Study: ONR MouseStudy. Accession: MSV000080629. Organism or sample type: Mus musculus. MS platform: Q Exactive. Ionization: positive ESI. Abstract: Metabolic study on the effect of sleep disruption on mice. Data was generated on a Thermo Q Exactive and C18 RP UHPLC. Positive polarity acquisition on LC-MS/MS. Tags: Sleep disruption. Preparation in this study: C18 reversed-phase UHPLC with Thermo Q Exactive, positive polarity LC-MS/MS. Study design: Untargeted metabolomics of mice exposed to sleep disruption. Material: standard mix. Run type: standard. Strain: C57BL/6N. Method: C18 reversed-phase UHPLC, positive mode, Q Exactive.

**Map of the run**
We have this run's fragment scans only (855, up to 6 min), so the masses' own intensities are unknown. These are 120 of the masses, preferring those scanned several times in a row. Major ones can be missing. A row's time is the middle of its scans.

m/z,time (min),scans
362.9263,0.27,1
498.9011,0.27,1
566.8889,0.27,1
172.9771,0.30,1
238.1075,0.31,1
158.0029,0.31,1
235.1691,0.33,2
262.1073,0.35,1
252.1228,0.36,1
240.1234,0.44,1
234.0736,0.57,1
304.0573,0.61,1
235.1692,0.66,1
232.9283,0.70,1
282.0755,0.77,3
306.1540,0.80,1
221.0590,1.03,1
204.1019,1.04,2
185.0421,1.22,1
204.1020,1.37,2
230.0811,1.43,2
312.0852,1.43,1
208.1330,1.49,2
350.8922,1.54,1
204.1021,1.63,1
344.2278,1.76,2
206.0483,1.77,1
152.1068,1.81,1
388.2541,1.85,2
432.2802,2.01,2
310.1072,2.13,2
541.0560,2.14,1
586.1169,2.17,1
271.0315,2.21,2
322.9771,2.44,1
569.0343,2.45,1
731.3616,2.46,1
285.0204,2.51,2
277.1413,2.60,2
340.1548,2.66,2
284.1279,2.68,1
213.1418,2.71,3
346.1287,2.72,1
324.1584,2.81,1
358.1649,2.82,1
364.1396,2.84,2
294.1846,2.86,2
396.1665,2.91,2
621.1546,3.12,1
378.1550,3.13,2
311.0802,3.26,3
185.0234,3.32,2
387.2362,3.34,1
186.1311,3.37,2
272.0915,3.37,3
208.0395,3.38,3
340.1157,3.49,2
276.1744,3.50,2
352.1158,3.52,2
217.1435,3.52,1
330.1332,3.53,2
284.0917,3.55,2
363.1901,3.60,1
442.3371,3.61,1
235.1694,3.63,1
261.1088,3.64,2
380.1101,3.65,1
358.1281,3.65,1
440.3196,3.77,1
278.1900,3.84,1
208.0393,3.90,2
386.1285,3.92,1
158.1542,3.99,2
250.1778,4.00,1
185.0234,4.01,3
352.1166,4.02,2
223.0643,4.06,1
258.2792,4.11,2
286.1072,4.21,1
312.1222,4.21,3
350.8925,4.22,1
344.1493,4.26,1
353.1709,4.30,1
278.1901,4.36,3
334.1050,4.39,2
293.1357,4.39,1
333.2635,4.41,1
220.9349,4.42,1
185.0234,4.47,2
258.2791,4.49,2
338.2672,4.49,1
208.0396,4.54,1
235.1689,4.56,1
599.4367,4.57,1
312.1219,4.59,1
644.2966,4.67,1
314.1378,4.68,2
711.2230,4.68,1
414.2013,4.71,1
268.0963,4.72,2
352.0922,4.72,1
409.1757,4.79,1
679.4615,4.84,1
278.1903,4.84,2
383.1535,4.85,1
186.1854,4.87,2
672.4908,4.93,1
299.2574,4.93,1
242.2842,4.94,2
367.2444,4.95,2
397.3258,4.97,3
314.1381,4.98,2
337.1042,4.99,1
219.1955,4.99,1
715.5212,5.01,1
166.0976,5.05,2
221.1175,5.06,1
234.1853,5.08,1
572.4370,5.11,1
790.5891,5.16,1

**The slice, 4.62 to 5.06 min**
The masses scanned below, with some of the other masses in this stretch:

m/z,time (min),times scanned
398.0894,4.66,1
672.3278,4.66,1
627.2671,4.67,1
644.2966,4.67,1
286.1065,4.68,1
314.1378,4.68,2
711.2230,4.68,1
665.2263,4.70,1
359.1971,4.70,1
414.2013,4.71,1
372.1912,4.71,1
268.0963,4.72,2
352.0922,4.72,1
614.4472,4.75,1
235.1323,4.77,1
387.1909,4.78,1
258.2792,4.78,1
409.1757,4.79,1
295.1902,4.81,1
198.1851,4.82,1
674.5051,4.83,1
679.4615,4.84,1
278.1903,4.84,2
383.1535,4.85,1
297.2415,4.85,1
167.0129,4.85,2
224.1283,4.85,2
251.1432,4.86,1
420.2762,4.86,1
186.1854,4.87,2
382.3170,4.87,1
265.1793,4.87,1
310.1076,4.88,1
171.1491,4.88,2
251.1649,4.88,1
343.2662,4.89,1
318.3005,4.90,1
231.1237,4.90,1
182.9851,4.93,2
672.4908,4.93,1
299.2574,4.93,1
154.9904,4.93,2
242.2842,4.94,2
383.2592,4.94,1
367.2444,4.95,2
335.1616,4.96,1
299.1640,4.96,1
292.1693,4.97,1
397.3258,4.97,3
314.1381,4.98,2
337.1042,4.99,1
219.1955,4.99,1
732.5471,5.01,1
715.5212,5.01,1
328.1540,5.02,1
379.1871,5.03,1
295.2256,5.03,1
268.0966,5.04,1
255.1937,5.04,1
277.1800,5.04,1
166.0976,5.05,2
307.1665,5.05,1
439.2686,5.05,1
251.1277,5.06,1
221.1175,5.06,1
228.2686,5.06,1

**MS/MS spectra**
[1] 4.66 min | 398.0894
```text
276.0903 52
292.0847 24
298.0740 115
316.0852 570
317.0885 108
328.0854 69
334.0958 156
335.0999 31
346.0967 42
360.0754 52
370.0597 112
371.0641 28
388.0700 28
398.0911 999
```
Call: Losses from the precursor: C2H4 to 370.0597. Tentative formulas, best first: C17H20NO8S+ 0.77. Under C17H20NO8S+: fragment formulas: 370.0597 C15H16NO8S+, 360.0754 C14H18NO8S+, 328.0854 C14H18NO6S+, 316.0852 C13H18NO6S+, 298.0740 C13H16NO5S+.

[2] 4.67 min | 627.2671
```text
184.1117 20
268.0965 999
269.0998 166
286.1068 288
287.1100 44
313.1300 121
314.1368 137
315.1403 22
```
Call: The ion is C36H39N2O8+. Class: Coumarins and derivatives.
Peak assignments:
- 314.1368: C15H22O7+•
- 313.1300: C18H19NO4+•
- 286.1068: C16H16NO4+
- 268.0965: C16H14NO3+

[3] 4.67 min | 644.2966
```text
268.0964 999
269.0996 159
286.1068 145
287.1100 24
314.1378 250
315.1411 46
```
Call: [2M+NH4]+ of C18H19NO4, probably Coumarin 314, CCOC(=O)c1cc2cc3c4c(c2oc1=O)CCCN4CCC3. Class: Coumarins and derivatives. Another ion of the same compound would help confirm this.
Peak assignments:
- 314.1378: C18H20NO4+
- 286.1068: C16H16NO4+ from *OC(=O)c1cc2cc3c4c(c2oc1=O)CCCN4CCC3
- 268.0964: C16H14NO3+ from *C(=O)c1cc2cc3c4c(c2oc1=O)CCCN4CCC3

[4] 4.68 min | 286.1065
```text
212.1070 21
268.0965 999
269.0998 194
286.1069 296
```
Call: [M+H]+ of C16H15NO4, probably Coumarin 343, O=C(O)c1cc2cc3c4c(c2oc1=O)CCCN4CCC3. Class: Coumarins and derivatives.
Structure candidates for C16H15NO4 [M+H]+, most likely first:
- 0.82 Coumarin 343, O=C(O)c1cc2cc3c4c(c2oc1=O)CCCN4CCC3
- 0.18 something else
Peak assignments:
- 286.1069: C16H16NO4+ precursor
- 268.0965: C16H14NO3+

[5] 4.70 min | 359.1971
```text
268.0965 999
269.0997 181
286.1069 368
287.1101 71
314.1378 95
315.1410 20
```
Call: Ion formula probably C20H27N2O4+. Some main peaks are unassigned, so the spectrum may be mixed.

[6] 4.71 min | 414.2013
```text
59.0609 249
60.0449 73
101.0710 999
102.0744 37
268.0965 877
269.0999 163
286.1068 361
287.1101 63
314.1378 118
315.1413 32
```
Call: Small ions: 101.0710 C4H9N2O+, 60.0449 C2H6NO+, 59.0609 C2H7N2+. Tentative formulas, best first: C22H28N3O5+ 0.24.

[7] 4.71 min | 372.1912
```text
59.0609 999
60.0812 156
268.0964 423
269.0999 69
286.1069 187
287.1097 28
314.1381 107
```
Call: Tentative formulas, best first: C20H26N3O4+ 0.85. The first would be C20H25N3O4 as [M+H]+. Under C20H26N3O4+: assigned product ions: 314.1381 C18H20NO4+, 286.1069 C16H16NO4+, 268.0964 C16H14NO3+, 60.0812 C3H10N+, 59.0609 C2H7N2+.

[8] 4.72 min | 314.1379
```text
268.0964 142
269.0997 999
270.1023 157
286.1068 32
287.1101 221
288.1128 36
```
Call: Elutes with scan 3, and the two masses fit one molecule, C18H19NO4, as [2M+NH4]+ there and [M+H]+ here. The ion is then C18H20NO4+.

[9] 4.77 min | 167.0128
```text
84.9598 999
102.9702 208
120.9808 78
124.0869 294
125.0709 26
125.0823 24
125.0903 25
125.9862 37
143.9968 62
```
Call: Reads as calcium adduct ion (CaC5H7N2O2+).

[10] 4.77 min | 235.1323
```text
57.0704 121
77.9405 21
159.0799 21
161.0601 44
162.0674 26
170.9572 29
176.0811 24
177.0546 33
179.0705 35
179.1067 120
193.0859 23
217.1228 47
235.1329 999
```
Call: The ion is C14H19O3+.
Peak assignments:
- 235.1329: C14H19O3+ precursor
- 217.1228: C14H17O2+
- 193.0859: C11H13O3+
- 179.1067: C11H15O2+
- 179.0705: C10H11O3+
- 177.0546: C10H9O3+
- 162.0674: C10H10O2+•
- 161.0601: C10H9O2+
- 159.0799: C11H11O+
- 57.0704: C4H9+

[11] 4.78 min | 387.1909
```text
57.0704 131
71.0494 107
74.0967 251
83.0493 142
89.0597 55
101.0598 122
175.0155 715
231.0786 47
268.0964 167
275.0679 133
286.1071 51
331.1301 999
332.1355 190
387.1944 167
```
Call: Ion formula probably C19H32O6P+.
Structure candidates for C19H31O6P [M+H]+, most likely first:
- 0.18 CC(C)(C)c1ccc(OP2(=O)OCC(CO)(CO)CO2)c(C(C)(C)C)c1 (in silico)
- 0.82 something else
Peak assignments:
- 387.1944: C19H32O6P+ precursor
- 331.1301: C15H24O6P+
- 275.0679: C11H16O6P+
- 231.0786: C10H16O4P+
- 175.0155: C6H8O4P+
- 101.0598: C5H9O2+
- 89.0597: C4H9O2+
- 83.0493: C5H7O+
- 71.0494: C4H7O+
- 57.0704: C4H9+

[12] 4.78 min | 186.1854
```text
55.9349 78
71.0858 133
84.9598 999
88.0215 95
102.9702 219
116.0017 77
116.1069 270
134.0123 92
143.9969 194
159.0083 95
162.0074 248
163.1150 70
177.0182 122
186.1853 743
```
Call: Ion C11H24NO+, likely [M+H]+ of C11H23NO; structure open. Some main peaks are unassigned, so the spectrum may be mixed.

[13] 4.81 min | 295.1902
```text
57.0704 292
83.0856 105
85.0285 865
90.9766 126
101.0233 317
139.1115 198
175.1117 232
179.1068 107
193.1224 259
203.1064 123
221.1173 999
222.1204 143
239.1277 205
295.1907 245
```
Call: Ion C17H27O4+, likely [M+H]+ of C17H26O4; structure open.
Peak assignments:
- 295.1907: C17H27O4+ precursor
- 239.1277: C13H19O4+
- 221.1173: C13H17O3+
- 193.1224: C12H17O2+
- 179.1068: C11H15O2+
- 175.1117: C12H15O+
- 139.1115: C9H15O+
- 101.0233: C4H5O3+
- 85.0285: C4H5O2+
- 83.0856: C6H11+
- 57.0704: C4H9+

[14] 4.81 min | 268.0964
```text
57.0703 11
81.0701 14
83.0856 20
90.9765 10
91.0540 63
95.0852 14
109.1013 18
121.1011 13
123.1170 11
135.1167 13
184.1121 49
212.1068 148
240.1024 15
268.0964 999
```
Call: The ion is C16H14NO3+.
Peak assignments:
- 268.0964: C16H14NO3+ precursor
- 240.1024: C15H14NO2+
- 212.1068: C14H14NO+
- 184.1121: C13H14N+
- 91.0540: C7H7+
- 81.0701: C6H9+

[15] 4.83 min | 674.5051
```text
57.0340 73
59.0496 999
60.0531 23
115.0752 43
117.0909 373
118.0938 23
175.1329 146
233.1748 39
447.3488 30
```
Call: Best structure, with high confidence: PPG (11), CC(O)COC(C)COC(C)COC(C)COC(C)COC(C)COC(C)COC(C)COC(C)COC(C)COC(C)CO (C33H68O12, [M+NH4]+). Class: Organooxygen compounds.
Structure candidates for C33H68O12 [M+NH4]+, most likely first:
- 0.94 PPG (11), CC(O)COC(C)COC(C)COC(C)COC(C)COC(C)COC(C)COC(C)COC(C)COC(C)COC(C)CO
- 0.06 something else
Peak assignments:
- 175.1329: C9H19O3+
- 117.0909: C6H13O2+
- 115.0752: C6H11O2+
- 59.0496: C3H7O+
- 57.0340: C3H5O+

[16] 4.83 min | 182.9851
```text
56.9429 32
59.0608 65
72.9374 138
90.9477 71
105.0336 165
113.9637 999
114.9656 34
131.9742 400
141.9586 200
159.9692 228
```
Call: Reads as inorganic or metal-containing ion.

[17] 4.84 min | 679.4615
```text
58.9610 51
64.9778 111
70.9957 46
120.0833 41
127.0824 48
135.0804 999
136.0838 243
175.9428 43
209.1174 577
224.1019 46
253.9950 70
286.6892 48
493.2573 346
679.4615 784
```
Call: Elutes with scan 15, and together they fit one molecule, C33H68O12, as [M+NH4]+ there and [M+Na]+ here. [M+Na]+ of C33H68O12, probably PPG (11), CC(O)COC(C)COC(C)COC(C)COC(C)COC(C)COC(C)COC(C)COC(C)COC(C)COC(C)CO. Class: Organooxygen compounds. Another ion of the same compound would help confirm this.
Peak assignments:
- 679.4615: C33H68NaO12+ precursor
- 209.1174: C12H17O3+
- 135.0804: C9H11O+

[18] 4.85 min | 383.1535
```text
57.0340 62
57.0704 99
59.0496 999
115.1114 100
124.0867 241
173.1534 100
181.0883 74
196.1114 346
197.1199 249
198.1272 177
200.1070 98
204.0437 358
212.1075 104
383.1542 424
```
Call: Ion C20H23N4O2S+, likely [M+H]+ of C20H22N4O2S; structure open. A better scan would help confirm this.
Peak assignments:
- 383.1542: C20H23N4O2S+ precursor
- 212.1075: C14H14NO+
- 200.1070: C13H14NO+
- 198.1272: C14H16N+
- 197.1199: C14H15N+•
- 124.0867: C6H10N3+
- 115.1114: C7H15O+
- 59.0496: C3H7O+
- 57.0704: C4H9+
- 57.0340: C3H5O+

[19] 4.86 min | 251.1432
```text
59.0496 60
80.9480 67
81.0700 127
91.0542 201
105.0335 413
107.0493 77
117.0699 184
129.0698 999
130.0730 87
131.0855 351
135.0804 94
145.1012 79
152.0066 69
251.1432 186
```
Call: The ion is C18H19O+.
Peak assignments:
- 251.1432: C18H19O+ precursor
- 145.1012: C11H13+
- 135.0804: C9H11O+
- 131.0855: C10H11+
- 129.0698: C10H9+
- 117.0699: C9H9+
- 107.0493: C7H7O+
- 105.0335: C7H5O+
- 91.0542: C7H7+
- 81.0700: C6H9+
- 59.0496: C3H7O+

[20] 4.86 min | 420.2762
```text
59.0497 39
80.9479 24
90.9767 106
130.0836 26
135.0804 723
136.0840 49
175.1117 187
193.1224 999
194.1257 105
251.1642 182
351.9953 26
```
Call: [M+NH4]+ of C24H34O5, probably CC(O)COc1ccc(C(C)(C)c2ccc(OCC(C)OCC(C)O)cc2)cc1. Class: Benzene and substituted derivatives.
Structure candidates for C24H34O5 [M+NH4]+, most likely first:
- 0.71 CC(O)COc1ccc(C(C)(C)c2ccc(OCC(C)OCC(C)O)cc2)cc1
- 0.29 something else
Peak assignments:
- 251.1642: C15H23O3+ from *C(C)(C)c1ccc(OCC(C)OCC(C)O)cc1
- 193.1224: C12H17O2+ from *C(C)(C)c1ccc(OCC(C)O)cc1
- 175.1117: C12H15O+
- 135.0804: C9H11O+

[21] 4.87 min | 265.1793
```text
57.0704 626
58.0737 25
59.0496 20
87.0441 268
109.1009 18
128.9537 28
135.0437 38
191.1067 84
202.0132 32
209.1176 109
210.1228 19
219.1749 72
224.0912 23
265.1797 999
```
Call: The ion is C16H25O3+.
Peak assignments:
- 265.1797: C16H25O3+ precursor
- 219.1749: C15H23O+
- 209.1176: C12H17O3+
- 191.1067: C12H15O2+
- 135.0437: C8H7O2+
- 87.0441: C4H7O2+
- 57.0704: C4H9+

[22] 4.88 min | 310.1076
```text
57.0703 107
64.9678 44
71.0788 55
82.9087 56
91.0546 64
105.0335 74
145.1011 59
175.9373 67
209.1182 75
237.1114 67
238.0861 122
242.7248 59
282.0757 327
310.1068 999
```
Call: Ion formula probably C18H16NO4+.
Structure candidates for C18H15NO4 [M+H]+, most likely first:
- 0.37 ethyl 4-(1,3-dioxo-4H-isoquinolin-2-yl)benzoate, CCOC(=O)c1ccc(N2C(=O)Cc3ccccc3C2=O)cc1
- 0.63 something else
Peak assignments:
- 310.1068: C18H16NO4+ precursor
- 282.0757: C16H12NO4+
- 238.0861: C15H12NO2+
- 105.0335: C7H5O+
- 91.0546: C7H7+
- 57.0703: C4H9+

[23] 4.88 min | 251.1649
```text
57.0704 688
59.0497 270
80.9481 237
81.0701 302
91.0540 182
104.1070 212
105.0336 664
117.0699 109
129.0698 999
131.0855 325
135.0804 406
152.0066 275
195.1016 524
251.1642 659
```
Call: Ion formula probably C15H23O3+.
Peak assignments:
- 251.1642: C15H23O3+ precursor
- 195.1016: C11H15O3+
- 135.0804: C9H11O+
- 131.0855: C10H11+
- 129.0698: C10H9+
- 117.0699: C9H9+
- 105.0336: C7H5O+
- 91.0540: C7H7+
- 81.0701: C6H9+
- 59.0497: C3H7O+
- 57.0704: C4H9+

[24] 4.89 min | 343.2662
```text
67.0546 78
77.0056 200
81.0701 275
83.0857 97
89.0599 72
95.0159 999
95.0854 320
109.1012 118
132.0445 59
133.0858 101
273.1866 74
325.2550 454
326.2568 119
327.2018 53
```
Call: Ion C20H39O2S+, likely [M+H]+ of C20H38O2S; structure open.
Structure candidates for C20H38O2S [M+H]+, most likely first:
- 0.18 CCCCCC=CCC=CCCCCCCCCS(=O)CCO (in silico)
- 0.82 something else
Peak assignments:
- 325.2550: C20H37OS+
- 109.1012: C8H13+
- 95.0854: C7H11+
- 95.0159: C2H7O2S+
- 83.0857: C6H11+
- 81.0701: C6H9+
- 77.0056: C2H5OS+
- 67.0546: C5H7+

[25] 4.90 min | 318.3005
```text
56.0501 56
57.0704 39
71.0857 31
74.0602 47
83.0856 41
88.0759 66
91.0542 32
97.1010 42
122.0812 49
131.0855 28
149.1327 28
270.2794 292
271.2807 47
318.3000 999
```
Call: [M+H]+ of C18H39NO3; a weak lead is N,N-bis(2-hydroxyethyl)tetradecan-1-amine oxide, CCCCCCCCCCCCCC[N+]([O-])(CCO)CCO or something close to it. Class: Organonitrogen compounds.
Peak assignments:
- 318.3000: C18H40NO3+ precursor
- 270.2794: C17H36NO+
- 149.1327: C11H17+
- 122.0812: C4H12NO3+
- 97.1010: C7H13+
- 91.0542: C7H7+
- 88.0759: C4H10NO+
- 83.0856: C6H11+
- 74.0602: C3H8NO+
- 71.0857: C5H11+
- 57.0704: C4H9+
- 56.0501: C3H6N+

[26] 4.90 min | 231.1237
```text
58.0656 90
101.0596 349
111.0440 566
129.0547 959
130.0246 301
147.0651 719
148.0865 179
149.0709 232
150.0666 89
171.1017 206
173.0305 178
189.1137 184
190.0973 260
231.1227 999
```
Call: The ion is C12H15N4O+. A better scan would help confirm this.

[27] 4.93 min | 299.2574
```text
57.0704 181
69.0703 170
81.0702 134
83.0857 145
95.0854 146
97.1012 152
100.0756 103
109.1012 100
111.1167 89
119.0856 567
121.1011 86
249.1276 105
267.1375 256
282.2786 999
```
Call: The ion is C18H35O3+. A better scan would help confirm this.
Peak assignments:
- 121.1011: C9H13+
- 119.0856: C9H11+
- 111.1167: C8H15+
- 109.1012: C8H13+
- 97.1012: C7H13+
- 95.0854: C7H11+
- 83.0857: C6H11+
- 81.0702: C6H9+
- 69.0703: C5H9+
- 57.0704: C4H9+

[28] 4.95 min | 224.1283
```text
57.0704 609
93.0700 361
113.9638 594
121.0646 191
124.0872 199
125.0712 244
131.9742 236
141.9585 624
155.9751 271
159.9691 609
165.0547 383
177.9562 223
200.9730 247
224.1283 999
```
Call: Ion formula probably C12H18NO3+. A better scan would help confirm this.

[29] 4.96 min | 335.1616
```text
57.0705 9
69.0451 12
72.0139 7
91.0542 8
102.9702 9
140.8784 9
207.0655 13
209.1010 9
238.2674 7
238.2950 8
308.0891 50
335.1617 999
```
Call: Ion formula probably C20H24NaO3+. Another ion of the same compound would help confirm this.

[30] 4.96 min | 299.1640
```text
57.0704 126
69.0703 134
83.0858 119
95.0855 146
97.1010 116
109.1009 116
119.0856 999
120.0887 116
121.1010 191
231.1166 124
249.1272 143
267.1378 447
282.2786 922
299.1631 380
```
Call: Ion formula probably C19H23O3+. This spectrum alone may not be enough to confirm it.
Peak assignments:
- 299.1631: C19H23O3+ precursor
- 267.1378: C18H19O2+
- 249.1272: C18H17O+
- 231.1166: C18H15+
- 121.1010: C9H13+
- 119.0856: C9H11+
- 109.1009: C8H13+
- 97.1010: C7H13+
- 95.0855: C7H11+
- 83.0858: C6H11+
- 69.0703: C5H9+
- 57.0704: C4H9+

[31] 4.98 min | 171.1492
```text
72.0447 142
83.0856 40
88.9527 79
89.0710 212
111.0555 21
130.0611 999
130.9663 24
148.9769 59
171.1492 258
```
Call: Ion C9H19N2O+, likely [M+H]+ of C9H18N2O; structure open. Some main peaks are unassigned, so the spectrum may be mixed.

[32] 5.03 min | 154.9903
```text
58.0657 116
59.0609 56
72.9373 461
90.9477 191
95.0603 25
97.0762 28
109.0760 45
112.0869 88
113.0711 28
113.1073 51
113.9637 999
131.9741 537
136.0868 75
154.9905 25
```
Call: Reads as inorganic or metal-containing ion.

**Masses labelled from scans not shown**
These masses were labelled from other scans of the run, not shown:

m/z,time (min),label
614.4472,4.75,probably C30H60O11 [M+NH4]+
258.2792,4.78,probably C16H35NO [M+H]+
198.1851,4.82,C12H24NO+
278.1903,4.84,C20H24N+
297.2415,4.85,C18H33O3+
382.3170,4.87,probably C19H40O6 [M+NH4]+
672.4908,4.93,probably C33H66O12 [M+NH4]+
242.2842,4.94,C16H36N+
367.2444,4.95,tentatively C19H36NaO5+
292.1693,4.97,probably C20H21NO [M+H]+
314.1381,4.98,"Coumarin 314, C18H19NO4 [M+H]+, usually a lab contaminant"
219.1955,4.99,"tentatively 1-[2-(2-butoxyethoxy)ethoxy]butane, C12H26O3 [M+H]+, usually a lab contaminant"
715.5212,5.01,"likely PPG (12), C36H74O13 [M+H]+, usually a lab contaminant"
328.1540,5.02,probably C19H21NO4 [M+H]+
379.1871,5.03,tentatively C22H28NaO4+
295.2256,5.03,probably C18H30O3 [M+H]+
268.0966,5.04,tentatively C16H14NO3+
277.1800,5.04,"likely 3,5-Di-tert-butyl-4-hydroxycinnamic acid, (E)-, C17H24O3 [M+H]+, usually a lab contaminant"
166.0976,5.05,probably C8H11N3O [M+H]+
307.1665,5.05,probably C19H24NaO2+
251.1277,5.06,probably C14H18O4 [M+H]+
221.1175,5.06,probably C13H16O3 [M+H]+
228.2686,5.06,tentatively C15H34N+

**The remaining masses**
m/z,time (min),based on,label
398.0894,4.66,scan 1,unlabelled
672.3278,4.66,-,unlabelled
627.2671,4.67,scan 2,C36H39N2O8+
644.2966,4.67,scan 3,"likely Coumarin 314, C18H19NO4 [2M+NH4]+, usually a lab contaminant"
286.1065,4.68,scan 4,"likely Coumarin 343, C16H15NO4 [M+H]+, usually a lab contaminant"
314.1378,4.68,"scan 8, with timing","probably [M+H]+ of the molecule that gives 644.2966 (likely Coumarin 314), usually a lab contaminant"
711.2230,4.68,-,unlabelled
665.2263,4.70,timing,"probably [2M+K]+ of the molecule that gives 644.2966 (likely Coumarin 314), usually a lab contaminant"
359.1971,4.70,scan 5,tentatively C20H27N2O4+ (the spectrum may be mixed)
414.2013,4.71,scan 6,unlabelled
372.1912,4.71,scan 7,unlabelled
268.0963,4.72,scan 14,C16H14NO3+
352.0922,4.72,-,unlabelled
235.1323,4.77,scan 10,C14H19O3+
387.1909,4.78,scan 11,tentatively C19H32O6P+
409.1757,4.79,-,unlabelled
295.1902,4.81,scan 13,probably C17H26O4 [M+H]+
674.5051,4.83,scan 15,"PPG (11), C33H68O12 [M+NH4]+, usually a lab contaminant"
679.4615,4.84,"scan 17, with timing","probably [M+Na]+ of the molecule that gives 674.5051 (PPG (11)), usually a lab contaminant"
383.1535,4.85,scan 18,probably C20H22N4O2S [M+H]+
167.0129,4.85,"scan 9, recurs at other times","probably a calcium adduct ion (perhaps background, or a peak's tail)"
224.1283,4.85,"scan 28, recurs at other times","tentatively C12H18NO3+ (perhaps background, or a peak's tail)"
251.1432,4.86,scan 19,C18H19O+
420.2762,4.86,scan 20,"likely CC(O)COc1ccc(C(C)(C)c2ccc(OCC(C)OCC(C)O)cc2)cc1, C24H34O5 [M+NH4]+, usually a lab contaminant"
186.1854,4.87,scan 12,probably C11H23NO [M+H]+ (the spectrum may be mixed)
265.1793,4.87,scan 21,C16H25O3+
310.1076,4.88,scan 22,tentatively C18H16NO4+
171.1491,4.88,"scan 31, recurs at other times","probably C9H18N2O [M+H]+ (the spectrum may be mixed) (perhaps background, or a peak's tail)"
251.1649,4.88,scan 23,tentatively C15H23O3+
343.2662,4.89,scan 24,probably C20H38O2S [M+H]+
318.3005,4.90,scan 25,"tentatively N,N-bis(2-hydroxyethyl)tetradecan-1-amine oxide or an isomer, C18H39NO3 [M+H]+, usually a lab contaminant"
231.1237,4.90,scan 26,probably C12H15N4O+
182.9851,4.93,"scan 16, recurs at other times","probably an inorganic or metal-containing ion (perhaps background, or a peak's tail)"
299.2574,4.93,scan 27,probably C18H35O3+
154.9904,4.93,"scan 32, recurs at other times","probably an inorganic or metal-containing ion (perhaps background, or a peak's tail)"
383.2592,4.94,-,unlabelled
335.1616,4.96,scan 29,tentatively C20H24NaO3+
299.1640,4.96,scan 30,tentatively C19H23O3+
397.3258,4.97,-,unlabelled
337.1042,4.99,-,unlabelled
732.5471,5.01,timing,"probably [M+NH4]+ of the molecule that gives 715.5212 (likely PPG (12)), usually a lab contaminant"
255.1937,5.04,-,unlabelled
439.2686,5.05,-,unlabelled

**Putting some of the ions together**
- At 4.67 min, 3 masses probably come from one molecule, likely Coumarin 314 (C18H19NO4), usually a lab contaminant: 644.2966 [2M+NH4]+, 314.1378 [M+H]+ and 665.2263 [2M+K]+.
- At 4.83 min, 2 masses probably come from one molecule, PPG (11) (C33H68O12), usually a lab contaminant: 674.5051 [M+NH4]+ and 679.4615 [M+Na]+.
- At 5.01 min, 2 masses probably come from one molecule, likely PPG (12) (C36H74O13), usually a lab contaminant: 715.5212 [M+H]+ and 732.5471 [M+NH4]+.